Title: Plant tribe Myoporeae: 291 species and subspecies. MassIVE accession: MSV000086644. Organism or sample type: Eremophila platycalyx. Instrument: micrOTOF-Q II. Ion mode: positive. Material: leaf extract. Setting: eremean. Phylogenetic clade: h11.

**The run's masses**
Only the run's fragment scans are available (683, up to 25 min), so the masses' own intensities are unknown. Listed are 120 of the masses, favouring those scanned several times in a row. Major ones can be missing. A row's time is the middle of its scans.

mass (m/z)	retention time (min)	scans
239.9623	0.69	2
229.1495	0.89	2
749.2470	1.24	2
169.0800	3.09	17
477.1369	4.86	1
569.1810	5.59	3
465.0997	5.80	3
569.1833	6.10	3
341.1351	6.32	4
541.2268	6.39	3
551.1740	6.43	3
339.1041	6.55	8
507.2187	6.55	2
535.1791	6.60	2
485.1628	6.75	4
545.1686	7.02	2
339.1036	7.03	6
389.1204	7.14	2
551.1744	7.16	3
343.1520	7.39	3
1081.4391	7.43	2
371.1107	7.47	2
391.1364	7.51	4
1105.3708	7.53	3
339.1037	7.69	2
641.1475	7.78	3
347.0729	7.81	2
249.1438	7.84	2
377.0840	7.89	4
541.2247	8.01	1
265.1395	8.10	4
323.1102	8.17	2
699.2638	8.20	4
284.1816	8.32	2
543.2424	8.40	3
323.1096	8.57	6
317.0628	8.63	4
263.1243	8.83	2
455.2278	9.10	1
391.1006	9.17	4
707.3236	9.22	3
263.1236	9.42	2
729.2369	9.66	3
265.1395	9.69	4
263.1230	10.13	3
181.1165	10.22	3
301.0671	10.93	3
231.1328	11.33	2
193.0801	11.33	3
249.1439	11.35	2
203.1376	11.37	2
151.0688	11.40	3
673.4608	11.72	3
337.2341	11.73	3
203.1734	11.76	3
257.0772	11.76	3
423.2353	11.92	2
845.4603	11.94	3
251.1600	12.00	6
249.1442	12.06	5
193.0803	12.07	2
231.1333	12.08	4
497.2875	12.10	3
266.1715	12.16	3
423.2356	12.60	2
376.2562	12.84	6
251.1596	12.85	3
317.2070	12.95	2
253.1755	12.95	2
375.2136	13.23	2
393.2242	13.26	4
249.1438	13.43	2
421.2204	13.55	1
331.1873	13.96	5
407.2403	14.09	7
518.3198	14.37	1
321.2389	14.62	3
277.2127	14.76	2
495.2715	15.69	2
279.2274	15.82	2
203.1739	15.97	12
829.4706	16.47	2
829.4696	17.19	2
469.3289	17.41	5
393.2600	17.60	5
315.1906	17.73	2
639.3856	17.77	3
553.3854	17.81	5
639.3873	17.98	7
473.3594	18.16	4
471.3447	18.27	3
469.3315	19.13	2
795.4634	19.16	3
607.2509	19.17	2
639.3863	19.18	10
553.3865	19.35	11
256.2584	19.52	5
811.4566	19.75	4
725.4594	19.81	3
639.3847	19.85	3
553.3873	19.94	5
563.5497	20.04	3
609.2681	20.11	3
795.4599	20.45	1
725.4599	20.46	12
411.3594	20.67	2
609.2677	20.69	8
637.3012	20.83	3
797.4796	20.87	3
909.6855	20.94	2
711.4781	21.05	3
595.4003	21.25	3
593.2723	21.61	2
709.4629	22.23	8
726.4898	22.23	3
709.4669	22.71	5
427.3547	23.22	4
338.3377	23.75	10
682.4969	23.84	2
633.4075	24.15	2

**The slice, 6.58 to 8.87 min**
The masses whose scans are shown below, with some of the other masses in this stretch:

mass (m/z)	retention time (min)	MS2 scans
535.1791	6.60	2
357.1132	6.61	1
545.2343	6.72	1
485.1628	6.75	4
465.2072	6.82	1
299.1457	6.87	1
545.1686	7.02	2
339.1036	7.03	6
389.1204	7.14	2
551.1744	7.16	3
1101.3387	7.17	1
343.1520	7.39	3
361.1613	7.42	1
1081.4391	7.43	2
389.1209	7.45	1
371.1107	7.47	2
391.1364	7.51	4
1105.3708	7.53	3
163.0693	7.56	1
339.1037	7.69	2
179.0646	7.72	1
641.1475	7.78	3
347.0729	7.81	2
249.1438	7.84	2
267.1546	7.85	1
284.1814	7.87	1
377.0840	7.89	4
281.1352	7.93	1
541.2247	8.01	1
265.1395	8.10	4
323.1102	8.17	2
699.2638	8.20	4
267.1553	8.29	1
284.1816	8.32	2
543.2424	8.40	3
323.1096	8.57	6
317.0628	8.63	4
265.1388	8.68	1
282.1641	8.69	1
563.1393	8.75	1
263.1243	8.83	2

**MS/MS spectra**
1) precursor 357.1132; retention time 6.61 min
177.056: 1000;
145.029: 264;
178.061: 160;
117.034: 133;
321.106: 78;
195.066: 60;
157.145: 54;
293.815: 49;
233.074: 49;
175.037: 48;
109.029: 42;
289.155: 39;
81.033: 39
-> Ion formula probably C16H21O9+. This ion alone may not settle the call. (p = 0.70).
Fragment ions: 109.029 = C6H5O2+; 117.034 = C8H5O+; 145.029 = C9H5O2+; 175.037 = C10H7O3+; 177.056 = C10H9O3+; 195.066 = C10H11O4+

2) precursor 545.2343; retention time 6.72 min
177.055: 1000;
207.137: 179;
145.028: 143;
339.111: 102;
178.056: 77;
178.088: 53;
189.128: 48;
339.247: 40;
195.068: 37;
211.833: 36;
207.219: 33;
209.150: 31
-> Ion formula probably C29H37O10+. (p = 0.82).
Fragment ions: 145.028 = C9H5O2+; 177.055 = C10H9O3+; 189.128 = C13H17O+; 207.137 = C13H19O2+; 339.111 = C16H19O8+

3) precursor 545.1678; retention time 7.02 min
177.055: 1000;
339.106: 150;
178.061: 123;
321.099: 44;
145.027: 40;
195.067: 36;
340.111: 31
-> [M+H]+ of C27H28O12; probably 4,5-Diferuloylquinic acid, COc1cc(C=CC(=O)OC2CC(O)(C(=O)O)CC(O)C2OC(=O)C=Cc2ccc(O)c(OC)c2)ccc1O or a near isomer. (p = 0.80). Class: Organooxygen compounds.
Fragment ions: 145.027 = C9H5O2+; 177.055 = C10H9O3+; 339.106 = C16H19O8+

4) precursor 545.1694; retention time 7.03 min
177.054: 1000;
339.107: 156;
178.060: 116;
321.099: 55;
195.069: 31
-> [M+H]+ of C27H28O12; probably 4,5-Diferuloylquinic acid, COc1cc(C=CC(=O)OC2CC(O)(C(=O)O)CC(O)C2OC(=O)C=Cc2ccc(O)c(OC)c2)ccc1O or a near isomer. (p = 0.79). Class: Organooxygen compounds.
Fragment ions: 177.054 = C10H9O3+; 339.107 = C16H19O8+

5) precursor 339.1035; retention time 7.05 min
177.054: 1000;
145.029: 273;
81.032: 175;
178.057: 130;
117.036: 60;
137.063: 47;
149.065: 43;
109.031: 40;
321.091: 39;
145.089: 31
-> C16H19O8+; most likely C16H20O9 as [M+H-H2O]+. No structure assigned. (p = 0.74). Class: Cinnamic acids and derivatives. A better scan would help confirm this.
Fragment ions: 81.032 = C5H5O+; 145.029 = C9H5O2+; 177.054 = C10H9O3+
Candidates for C16H20O9 [M+H-H2O]+, with the chance of each: HY-N2723, COc1cc(C=CC(=O)OCC2OC(O)C(O)C(O)C2O)ccc1O: 17%; Feruloyl Hexoside, COc1cc(C=CC(=O)OC2OC(CO)C(O)C(O)C2O)ccc1O: 13%; none of these: 70%

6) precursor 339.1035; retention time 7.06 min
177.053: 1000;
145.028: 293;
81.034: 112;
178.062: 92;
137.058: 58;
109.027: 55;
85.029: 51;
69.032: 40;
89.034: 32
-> C16H19O8+; most likely C16H20O9 as [M+H-H2O]+. No structure assigned. (p = 0.73). Class: Cinnamic acids and derivatives. A better scan would help confirm this.
Fragment ions: 69.032 = C4H5O+; 81.034 = C5H5O+; 85.029 = C4H5O2+; 109.027 = C6H5O2+; 145.028 = C9H5O2+; 177.053 = C10H9O3+
Candidates for C16H20O9 [M+H-H2O]+, with the chance of each: HY-N2723, COc1cc(C=CC(=O)OCC2OC(O)C(O)C(O)C2O)ccc1O: 17%; Feruloyl Hexoside, COc1cc(C=CC(=O)OC2OC(CO)C(O)C(O)C2O)ccc1O: 13%; none of these: 70%

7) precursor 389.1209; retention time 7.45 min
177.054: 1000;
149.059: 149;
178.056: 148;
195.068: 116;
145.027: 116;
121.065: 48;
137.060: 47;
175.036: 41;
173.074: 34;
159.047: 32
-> Ion formula probably C20H21O8+. (p = 0.74).
Fragment ions: 121.065 = C8H9O+; 137.060 = C8H9O2+; 145.027 = C9H5O2+; 149.059 = C9H9O2+; 177.054 = C10H9O3+

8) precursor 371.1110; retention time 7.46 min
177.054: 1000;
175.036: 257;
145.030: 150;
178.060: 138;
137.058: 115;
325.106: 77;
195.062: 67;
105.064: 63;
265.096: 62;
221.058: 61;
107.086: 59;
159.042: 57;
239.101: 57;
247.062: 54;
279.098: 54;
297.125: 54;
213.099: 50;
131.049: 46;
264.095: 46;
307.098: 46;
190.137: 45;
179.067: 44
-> Ion formula probably C20H19O7+. This ion alone may not settle the call. (p = 0.72).
Fragment ions: 107.086 = C8H11+; 131.049 = C9H7O+; 137.058 = C8H9O2+; 177.054 = C10H9O3+; 221.058 = C15H9O2+; 247.062 = C13H11O5+; 307.098 = C19H15O4+ loss of CH2O2 + H2O; 325.106 = C19H17O5+ loss of CH2O2

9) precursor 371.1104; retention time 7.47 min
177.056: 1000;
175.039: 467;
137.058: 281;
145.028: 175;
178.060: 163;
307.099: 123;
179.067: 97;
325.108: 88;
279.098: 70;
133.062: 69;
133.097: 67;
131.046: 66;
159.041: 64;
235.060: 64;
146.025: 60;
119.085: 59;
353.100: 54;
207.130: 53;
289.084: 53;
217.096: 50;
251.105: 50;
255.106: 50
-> Ion formula probably C20H19O7+. This ion alone may not settle the call. (p = 0.72).
Fragment ions: 119.085 = C9H11+; 137.058 = C8H9O2+; 145.028 = C9H5O2+; 175.039 = C10H7O3+; 177.056 = C10H9O3+; 235.060 = C12H11O5+; 251.105 = C17H15O2+; 279.098 = C18H15O3+ loss of C2H4O4; 289.084 = C19H13O3+; 307.099 = C19H15O4+ loss of CH2O2 + H2O; 325.108 = C19H17O5+ loss of CH2O2; 353.100 = C20H17O6+ loss of H2O

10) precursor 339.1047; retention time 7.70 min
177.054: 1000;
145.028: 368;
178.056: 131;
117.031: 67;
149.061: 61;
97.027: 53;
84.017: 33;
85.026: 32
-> Tentatively HY-N2723, COc1cc(C=CC(=O)OCC2OC(O)C(O)C(O)C2O)ccc1O or a related isomer (C16H20O9, [M+H-H2O]+). (p = 0.51). Class: Cinnamic acids and derivatives.
Fragment ions: 97.027 = C5H5O2+; 145.028 = C9H5O2+; 149.061 = C9H9O2+; 177.054 = C10H9O3+
Candidates for C16H20O9 [M+H-H2O]+, with the chance of each: HY-N2723, COc1cc(C=CC(=O)OCC2OC(O)C(O)C(O)C2O)ccc1O: 10%; Feruloyl Hexoside, COc1cc(C=CC(=O)OC2OC(CO)C(O)C(O)C2O)ccc1O: 10%; none of these: 80%

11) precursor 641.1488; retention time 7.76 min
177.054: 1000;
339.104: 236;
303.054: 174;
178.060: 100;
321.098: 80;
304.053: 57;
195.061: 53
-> Tentatively Quercetin-3-O-(6"-feruloyl)-.beta.-galactopyranoside, COc1cc(C=CC(=O)OCC2OC(Oc3c(-c4ccc(O)c(O)c4)oc4cc(O)cc(O)c4c3=O)C(O)C(O)C2O)ccc1O or a related isomer (C31H28O15, [M+H]+). (p = 0.51). Class: Flavonoids. A better scan would help confirm this.
Fragment ions: 177.054 = C10H9O3+; 303.054 = C8H15O12+; 321.098 = C16H17O7+
Candidates for C31H28O15 [M+H]+, with the chance of each: Quercetin-3-O-(6"-feruloyl)-.beta.-galactopyranoside, COc1cc(C=CC(=O)OCC2OC(Oc3c(-c4ccc(O)c(O)c4)oc4cc(O)cc(O)c4c3=O)C(O)C(O)C2O)ccc1O: 14%; none of these: 86%

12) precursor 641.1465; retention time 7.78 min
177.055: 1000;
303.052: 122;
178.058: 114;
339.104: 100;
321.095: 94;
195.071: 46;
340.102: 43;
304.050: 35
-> Tentatively Quercetin-3-O-(6"-feruloyl)-.beta.-galactopyranoside, COc1cc(C=CC(=O)OCC2OC(Oc3c(-c4ccc(O)c(O)c4)oc4cc(O)cc(O)c4c3=O)C(O)C(O)C2O)ccc1O or a related isomer (C31H28O15, [M+H]+). (p = 0.51). Class: Flavonoids. A better scan would help confirm this.
Fragment ions: 177.055 = C10H9O3+; 303.052 = C15H11O7+; 321.095 = C16H17O7+
Candidates for C31H28O15 [M+H]+, with the chance of each: Quercetin-3-O-(6"-feruloyl)-.beta.-galactopyranoside, COc1cc(C=CC(=O)OCC2OC(Oc3c(-c4ccc(O)c(O)c4)oc4cc(O)cc(O)c4c3=O)C(O)C(O)C2O)ccc1O: 14%; none of these: 86%

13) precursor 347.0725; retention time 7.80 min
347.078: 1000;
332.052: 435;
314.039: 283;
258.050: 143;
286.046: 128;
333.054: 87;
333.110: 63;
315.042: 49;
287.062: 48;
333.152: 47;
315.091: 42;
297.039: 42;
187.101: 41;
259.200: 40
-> Ion formula probably C17H15O8+. (p = 0.79).
Fragment ions: 297.039 = C16H9O6+; 347.078 = C17H15O8+ (precursor)

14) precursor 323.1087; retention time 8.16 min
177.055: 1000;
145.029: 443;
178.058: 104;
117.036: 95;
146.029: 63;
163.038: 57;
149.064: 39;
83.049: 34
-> Tentatively COc1cc(C=CC(=O)OC2C(C)OC(O)C(O)C2O)ccc1O or a related isomer (C16H20O8, [M+H-H2O]+). (p = 0.52). Class: Cinnamic acids and derivatives.
Fragment ions: 145.029 = C9H5O2+; 163.038 = C9H7O3+; 177.055 = C10H9O3+
Candidates for C16H20O8 [M+H-H2O]+, with the chance of each: COc1cc(C=CC(=O)OC2C(C)OC(O)C(O)C2O)ccc1O: 40%; COc1cc(C=CC(=O)OC2C(O)C(C)OC(O)C2O)ccc1O: 6%; COc1cc(C=CC(=O)OC2C(O)OC(C)C(O)C2O)ccc1O: 6%; none of these: 48%

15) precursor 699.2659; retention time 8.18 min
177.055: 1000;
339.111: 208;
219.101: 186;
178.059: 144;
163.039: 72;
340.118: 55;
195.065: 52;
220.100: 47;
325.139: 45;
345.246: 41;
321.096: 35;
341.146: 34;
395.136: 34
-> C36H43O14+; most likely C36H42O14 as [M+H]+. No structure assigned. (p = 0.97). Class: Lignan glycosides.
Fragment ions: 163.039 = C9H7O3+; 177.055 = C10H9O3+; 195.065 = C10H11O4+; 219.101 = C13H15O3+; 339.111 = C16H19O8+
Candidates for C36H42O14 [M+H]+, with the chance of each: COc1cc(C=CC(=O)OCC2OC(OCC3C(Cc4ccc(O)c(OC)c4)COC3c3ccc(O)c(OC)c3)C(O)C(O)C2O)ccc1O: 10%; COc1cc(C=CC(=O)OCC2OC(OCC3C(CO)Cc4cc(OC)c(O)cc4C3c3ccc(O)c(OC)c3)C(O)C(O)C2O)ccc1O (in silico): 7%; COc1cc(C=CC(=O)OCC2OC(Oc3ccc(CC4COC(c5ccc(O)c(OC)c5)C4CO)cc3OC)C(O)C(O)C2O)ccc1O: 5%; none of these: 78%

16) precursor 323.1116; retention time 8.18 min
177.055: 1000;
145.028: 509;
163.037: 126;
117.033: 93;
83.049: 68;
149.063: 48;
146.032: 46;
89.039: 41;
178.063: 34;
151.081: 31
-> Tentatively COc1cc(C=CC(=O)OC2C(C)OC(O)C(O)C2O)ccc1O or a related isomer (C16H20O8, [M+H-H2O]+). (p = 0.52). Class: Cinnamic acids and derivatives.
Fragment ions: 83.049 = C5H7O+; 89.039 = C7H5+; 117.033 = C8H5O+; 145.028 = C9H5O2+; 163.037 = C9H7O3+; 177.055 = C10H9O3+
Candidates for C16H20O8 [M+H-H2O]+, with the chance of each: COc1cc(C=CC(=O)OC2C(C)OC(O)C(O)C2O)ccc1O: 40%; COc1cc(C=CC(=O)OC2C(O)C(C)OC(O)C2O)ccc1O: 6%; COc1cc(C=CC(=O)OC2C(O)OC(C)C(O)C2O)ccc1O: 6%; none of these: 48%

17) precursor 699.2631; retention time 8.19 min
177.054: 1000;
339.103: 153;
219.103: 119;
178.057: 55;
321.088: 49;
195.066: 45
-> C36H43O14+; most likely C36H42O14 as [M+H]+. No structure assigned. (p = 0.99). Class: Lignan glycosides.
Fragment ions: 177.054 = C10H9O3+; 195.066 = C10H11O4+; 219.103 = C13H15O3+; 321.088 = C23H13O2+; 339.103 = C23H15O3+
Candidates for C36H42O14 [M+H]+, with the chance of each: COc1cc(C=CC(=O)OCC2OC(OCC3C(Cc4ccc(O)c(OC)c4)COC3c3ccc(O)c(OC)c3)C(O)C(O)C2O)ccc1O: 10%; COc1cc(C=CC(=O)OCC2OC(OCC3C(CO)Cc4cc(OC)c(O)cc4C3c3ccc(O)c(OC)c3)C(O)C(O)C2O)ccc1O (in silico): 7%; COc1cc(C=CC(=O)OCC2OC(Oc3ccc(CC4COC(c5ccc(O)c(OC)c5)C4CO)cc3OC)C(O)C(O)C2O)ccc1O: 5%; none of these: 78%

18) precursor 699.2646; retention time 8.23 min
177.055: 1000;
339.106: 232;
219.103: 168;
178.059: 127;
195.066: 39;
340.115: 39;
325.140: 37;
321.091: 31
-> C36H43O14+; most likely C36H42O14 as [M+H]+. No structure assigned. (p = 0.98). Class: Lignan glycosides.
Fragment ions: 177.055 = C10H9O3+; 219.103 = C13H15O3+; 339.106 = C16H19O8+
Candidates for C36H42O14 [M+H]+, with the chance of each: COc1cc(C=CC(=O)OCC2OC(OCC3C(Cc4ccc(O)c(OC)c4)COC3c3ccc(O)c(OC)c3)C(O)C(O)C2O)ccc1O: 10%; COc1cc(C=CC(=O)OCC2OC(OCC3C(CO)Cc4cc(OC)c(O)cc4C3c3ccc(O)c(OC)c3)C(O)C(O)C2O)ccc1O (in silico): 7%; COc1cc(C=CC(=O)OCC2OC(Oc3ccc(CC4COC(c5ccc(O)c(OC)c5)C4CO)cc3OC)C(O)C(O)C2O)ccc1O: 5%; none of these: 78%

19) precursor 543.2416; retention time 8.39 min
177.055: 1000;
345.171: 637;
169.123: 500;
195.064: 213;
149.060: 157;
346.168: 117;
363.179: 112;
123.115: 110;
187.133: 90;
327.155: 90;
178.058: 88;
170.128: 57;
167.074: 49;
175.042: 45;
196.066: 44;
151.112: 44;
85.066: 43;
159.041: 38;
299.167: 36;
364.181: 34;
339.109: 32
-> Ion formula C26H39O12+; adduct and structure open. A better scan would help confirm this. (p = 0.97).
Fragment ions: 85.066 = C5H9O+; 123.115 = C9H15+; 149.060 = C9H9O2+; 151.112 = C10H15O+; 169.123 = C10H17O2+; 177.055 = C10H9O3+; 187.133 = C10H19O3+; 195.064 = C10H11O4+; 363.179 = C20H27O6+
Candidates for C26H38O12 [M+H]+, with the chance of each: CC(=CCCC(C)CCO)C(=O)OCC1=CCC2C(C(=O)O)=COC(OC3OC(CO)C(O)C(O)C3O)C12: 10%; C=CC1C(OC2OC(CO)C(O)C(O)C2O)OC=C2C(=O)OC(OC(=O)C(C)CCCC(C)=CCO)CC21: 4%; none of these: 86%

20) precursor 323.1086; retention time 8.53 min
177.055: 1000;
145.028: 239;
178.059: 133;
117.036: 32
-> Tentatively COc1cc(C=CC(=O)OC2C(C)OC(O)C(O)C2O)ccc1O or a related isomer (C16H20O8, [M+H-H2O]+). (p = 0.52). Class: Cinnamic acids and derivatives.
Fragment ions: 145.028 = C9H5O2+; 177.055 = C10H9O3+
Candidates for C16H20O8 [M+H-H2O]+, with the chance of each: COc1cc(C=CC(=O)OC2C(C)OC(O)C(O)C2O)ccc1O: 40%; COc1cc(C=CC(=O)OC2C(O)C(C)OC(O)C2O)ccc1O: 6%; COc1cc(C=CC(=O)OC2C(O)OC(C)C(O)C2O)ccc1O: 6%; none of these: 48%

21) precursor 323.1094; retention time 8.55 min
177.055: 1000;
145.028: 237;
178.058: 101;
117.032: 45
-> Tentatively COc1cc(C=CC(=O)OC2C(C)OC(O)C(O)C2O)ccc1O or a related isomer (C16H20O8, [M+H-H2O]+). (p = 0.51). Class: Cinnamic acids and derivatives. A better scan would help confirm this.
Fragment ions: 117.032 = C8H5O+; 145.028 = C9H5O2+; 177.055 = C10H9O3+
Candidates for C16H20O8 [M+H-H2O]+, with the chance of each: COc1cc(C=CC(=O)OC2C(C)OC(O)C(O)C2O)ccc1O: 36%; COc1cc(C=CC(=O)OC2C(O)C(C)OC(O)C2O)ccc1O: 6%; COc1cc(C=CC(=O)OC2C(O)OC(C)C(O)C2O)ccc1O: 5%; none of these: 53%

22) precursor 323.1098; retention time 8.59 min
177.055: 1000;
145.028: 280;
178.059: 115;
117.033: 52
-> Tentatively COc1cc(C=CC(=O)OC2C(C)OC(O)C(O)C2O)ccc1O or a related isomer (C16H20O8, [M+H-H2O]+). (p = 0.52). Class: Cinnamic acids and derivatives.
Fragment ions: 117.033 = C8H5O+; 145.028 = C9H5O2+; 177.055 = C10H9O3+
Candidates for C16H20O8 [M+H-H2O]+, with the chance of each: COc1cc(C=CC(=O)OC2C(C)OC(O)C(O)C2O)ccc1O: 40%; COc1cc(C=CC(=O)OC2C(O)C(C)OC(O)C2O)ccc1O: 6%; COc1cc(C=CC(=O)OC2C(O)OC(C)C(O)C2O)ccc1O: 6%; none of these: 48%

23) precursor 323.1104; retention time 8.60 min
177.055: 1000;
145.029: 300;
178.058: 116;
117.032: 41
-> Tentatively COc1cc(C=CC(=O)OC2C(C)OC(O)C(O)C2O)ccc1O or a related isomer (C16H20O8, [M+H-H2O]+). (p = 0.51). Class: Cinnamic acids and derivatives. A better scan would help confirm this.
Fragment ions: 117.032 = C8H5O+; 145.029 = C9H5O2+; 177.055 = C10H9O3+
Candidates for C16H20O8 [M+H-H2O]+, with the chance of each: COc1cc(C=CC(=O)OC2C(C)OC(O)C(O)C2O)ccc1O: 36%; COc1cc(C=CC(=O)OC2C(O)C(C)OC(O)C2O)ccc1O: 6%; COc1cc(C=CC(=O)OC2C(O)OC(C)C(O)C2O)ccc1O: 5%; none of these: 53%

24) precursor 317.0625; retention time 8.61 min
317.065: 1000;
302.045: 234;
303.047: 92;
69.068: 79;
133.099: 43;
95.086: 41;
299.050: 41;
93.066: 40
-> Ion formula probably C16H13O7+. (p = 0.53)

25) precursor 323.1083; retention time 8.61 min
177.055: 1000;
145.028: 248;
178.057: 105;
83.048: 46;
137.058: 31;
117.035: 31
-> Tentatively COc1cc(C=CC(=O)OC2C(C)OC(O)C(O)C2O)ccc1O or a related isomer (C16H20O8, [M+H-H2O]+). (p = 0.52). Class: Cinnamic acids and derivatives.
Fragment ions: 83.048 = C5H7O+; 145.028 = C9H5O2+; 177.055 = C10H9O3+
Candidates for C16H20O8 [M+H-H2O]+, with the chance of each: COc1cc(C=CC(=O)OC2C(C)OC(O)C(O)C2O)ccc1O: 40%; COc1cc(C=CC(=O)OC2C(O)C(C)OC(O)C2O)ccc1O: 6%; COc1cc(C=CC(=O)OC2C(O)OC(C)C(O)C2O)ccc1O: 6%; none of these: 48%

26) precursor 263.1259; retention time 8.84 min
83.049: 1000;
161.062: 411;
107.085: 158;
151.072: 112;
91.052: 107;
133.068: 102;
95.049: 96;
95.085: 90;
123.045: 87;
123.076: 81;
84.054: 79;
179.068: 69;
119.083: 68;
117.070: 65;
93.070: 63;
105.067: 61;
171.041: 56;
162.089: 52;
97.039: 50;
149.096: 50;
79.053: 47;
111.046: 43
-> Ion formula probably C15H19O4+. (p = 0.54).
Fragment ions: 79.053 = C6H7+; 83.049 = C5H7O+; 93.070 = C7H9+; 95.049 = C6H7O+; 95.085 = C7H11+; 107.085 = C8H11+; 111.046 = C6H7O2+; 117.070 = C9H9+; 123.045 = C7H7O2+; 149.096 = C10H13O+

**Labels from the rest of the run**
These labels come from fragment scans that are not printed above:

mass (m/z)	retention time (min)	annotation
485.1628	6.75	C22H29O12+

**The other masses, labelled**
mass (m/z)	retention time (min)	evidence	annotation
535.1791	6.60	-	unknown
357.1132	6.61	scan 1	tentatively C16H21O9+
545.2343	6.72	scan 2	tentatively C29H37O10+
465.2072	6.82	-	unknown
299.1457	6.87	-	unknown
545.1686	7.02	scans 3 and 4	likely 4,5-Diferuloylquinic acid or an isomer, C27H28O12 [M+H]+
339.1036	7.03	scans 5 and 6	probably C16H20O9 [M+H-H2O]+
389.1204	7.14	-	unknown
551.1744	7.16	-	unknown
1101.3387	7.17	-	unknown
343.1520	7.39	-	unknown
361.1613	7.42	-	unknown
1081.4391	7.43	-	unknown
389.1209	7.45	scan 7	tentatively C20H21O8+
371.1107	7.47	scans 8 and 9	tentatively C20H19O7+
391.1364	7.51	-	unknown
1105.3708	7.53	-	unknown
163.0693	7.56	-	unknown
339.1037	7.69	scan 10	tentatively HY-N2723 or an isomer, C16H20O9 [M+H-H2O]+
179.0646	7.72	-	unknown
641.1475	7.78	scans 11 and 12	tentatively Quercetin-3-O-(6"-feruloyl)-.beta.-galactopyranoside or an isomer, C31H28O15 [M+H]+
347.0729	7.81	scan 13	tentatively C17H15O8+
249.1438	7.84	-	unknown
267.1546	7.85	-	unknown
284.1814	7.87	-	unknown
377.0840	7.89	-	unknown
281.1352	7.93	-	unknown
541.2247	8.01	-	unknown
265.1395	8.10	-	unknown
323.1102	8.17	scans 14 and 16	tentatively COc1cc(C=CC(=O)OC2C(C)OC(O)C(O)C2O)ccc1O or an isomer, C16H20O8 [M+H-H2O]+
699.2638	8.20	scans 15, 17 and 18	probably C36H42O14 [M+H]+
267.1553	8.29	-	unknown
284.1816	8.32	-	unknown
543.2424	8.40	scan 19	probably C26H39O12+
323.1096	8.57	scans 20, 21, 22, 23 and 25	tentatively COc1cc(C=CC(=O)OC2C(C)OC(O)C(O)C2O)ccc1O or an isomer, C16H20O8 [M+H-H2O]+
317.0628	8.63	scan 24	tentatively C16H13O7+
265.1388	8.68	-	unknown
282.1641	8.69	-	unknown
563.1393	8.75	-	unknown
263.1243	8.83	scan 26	tentatively C15H19O4+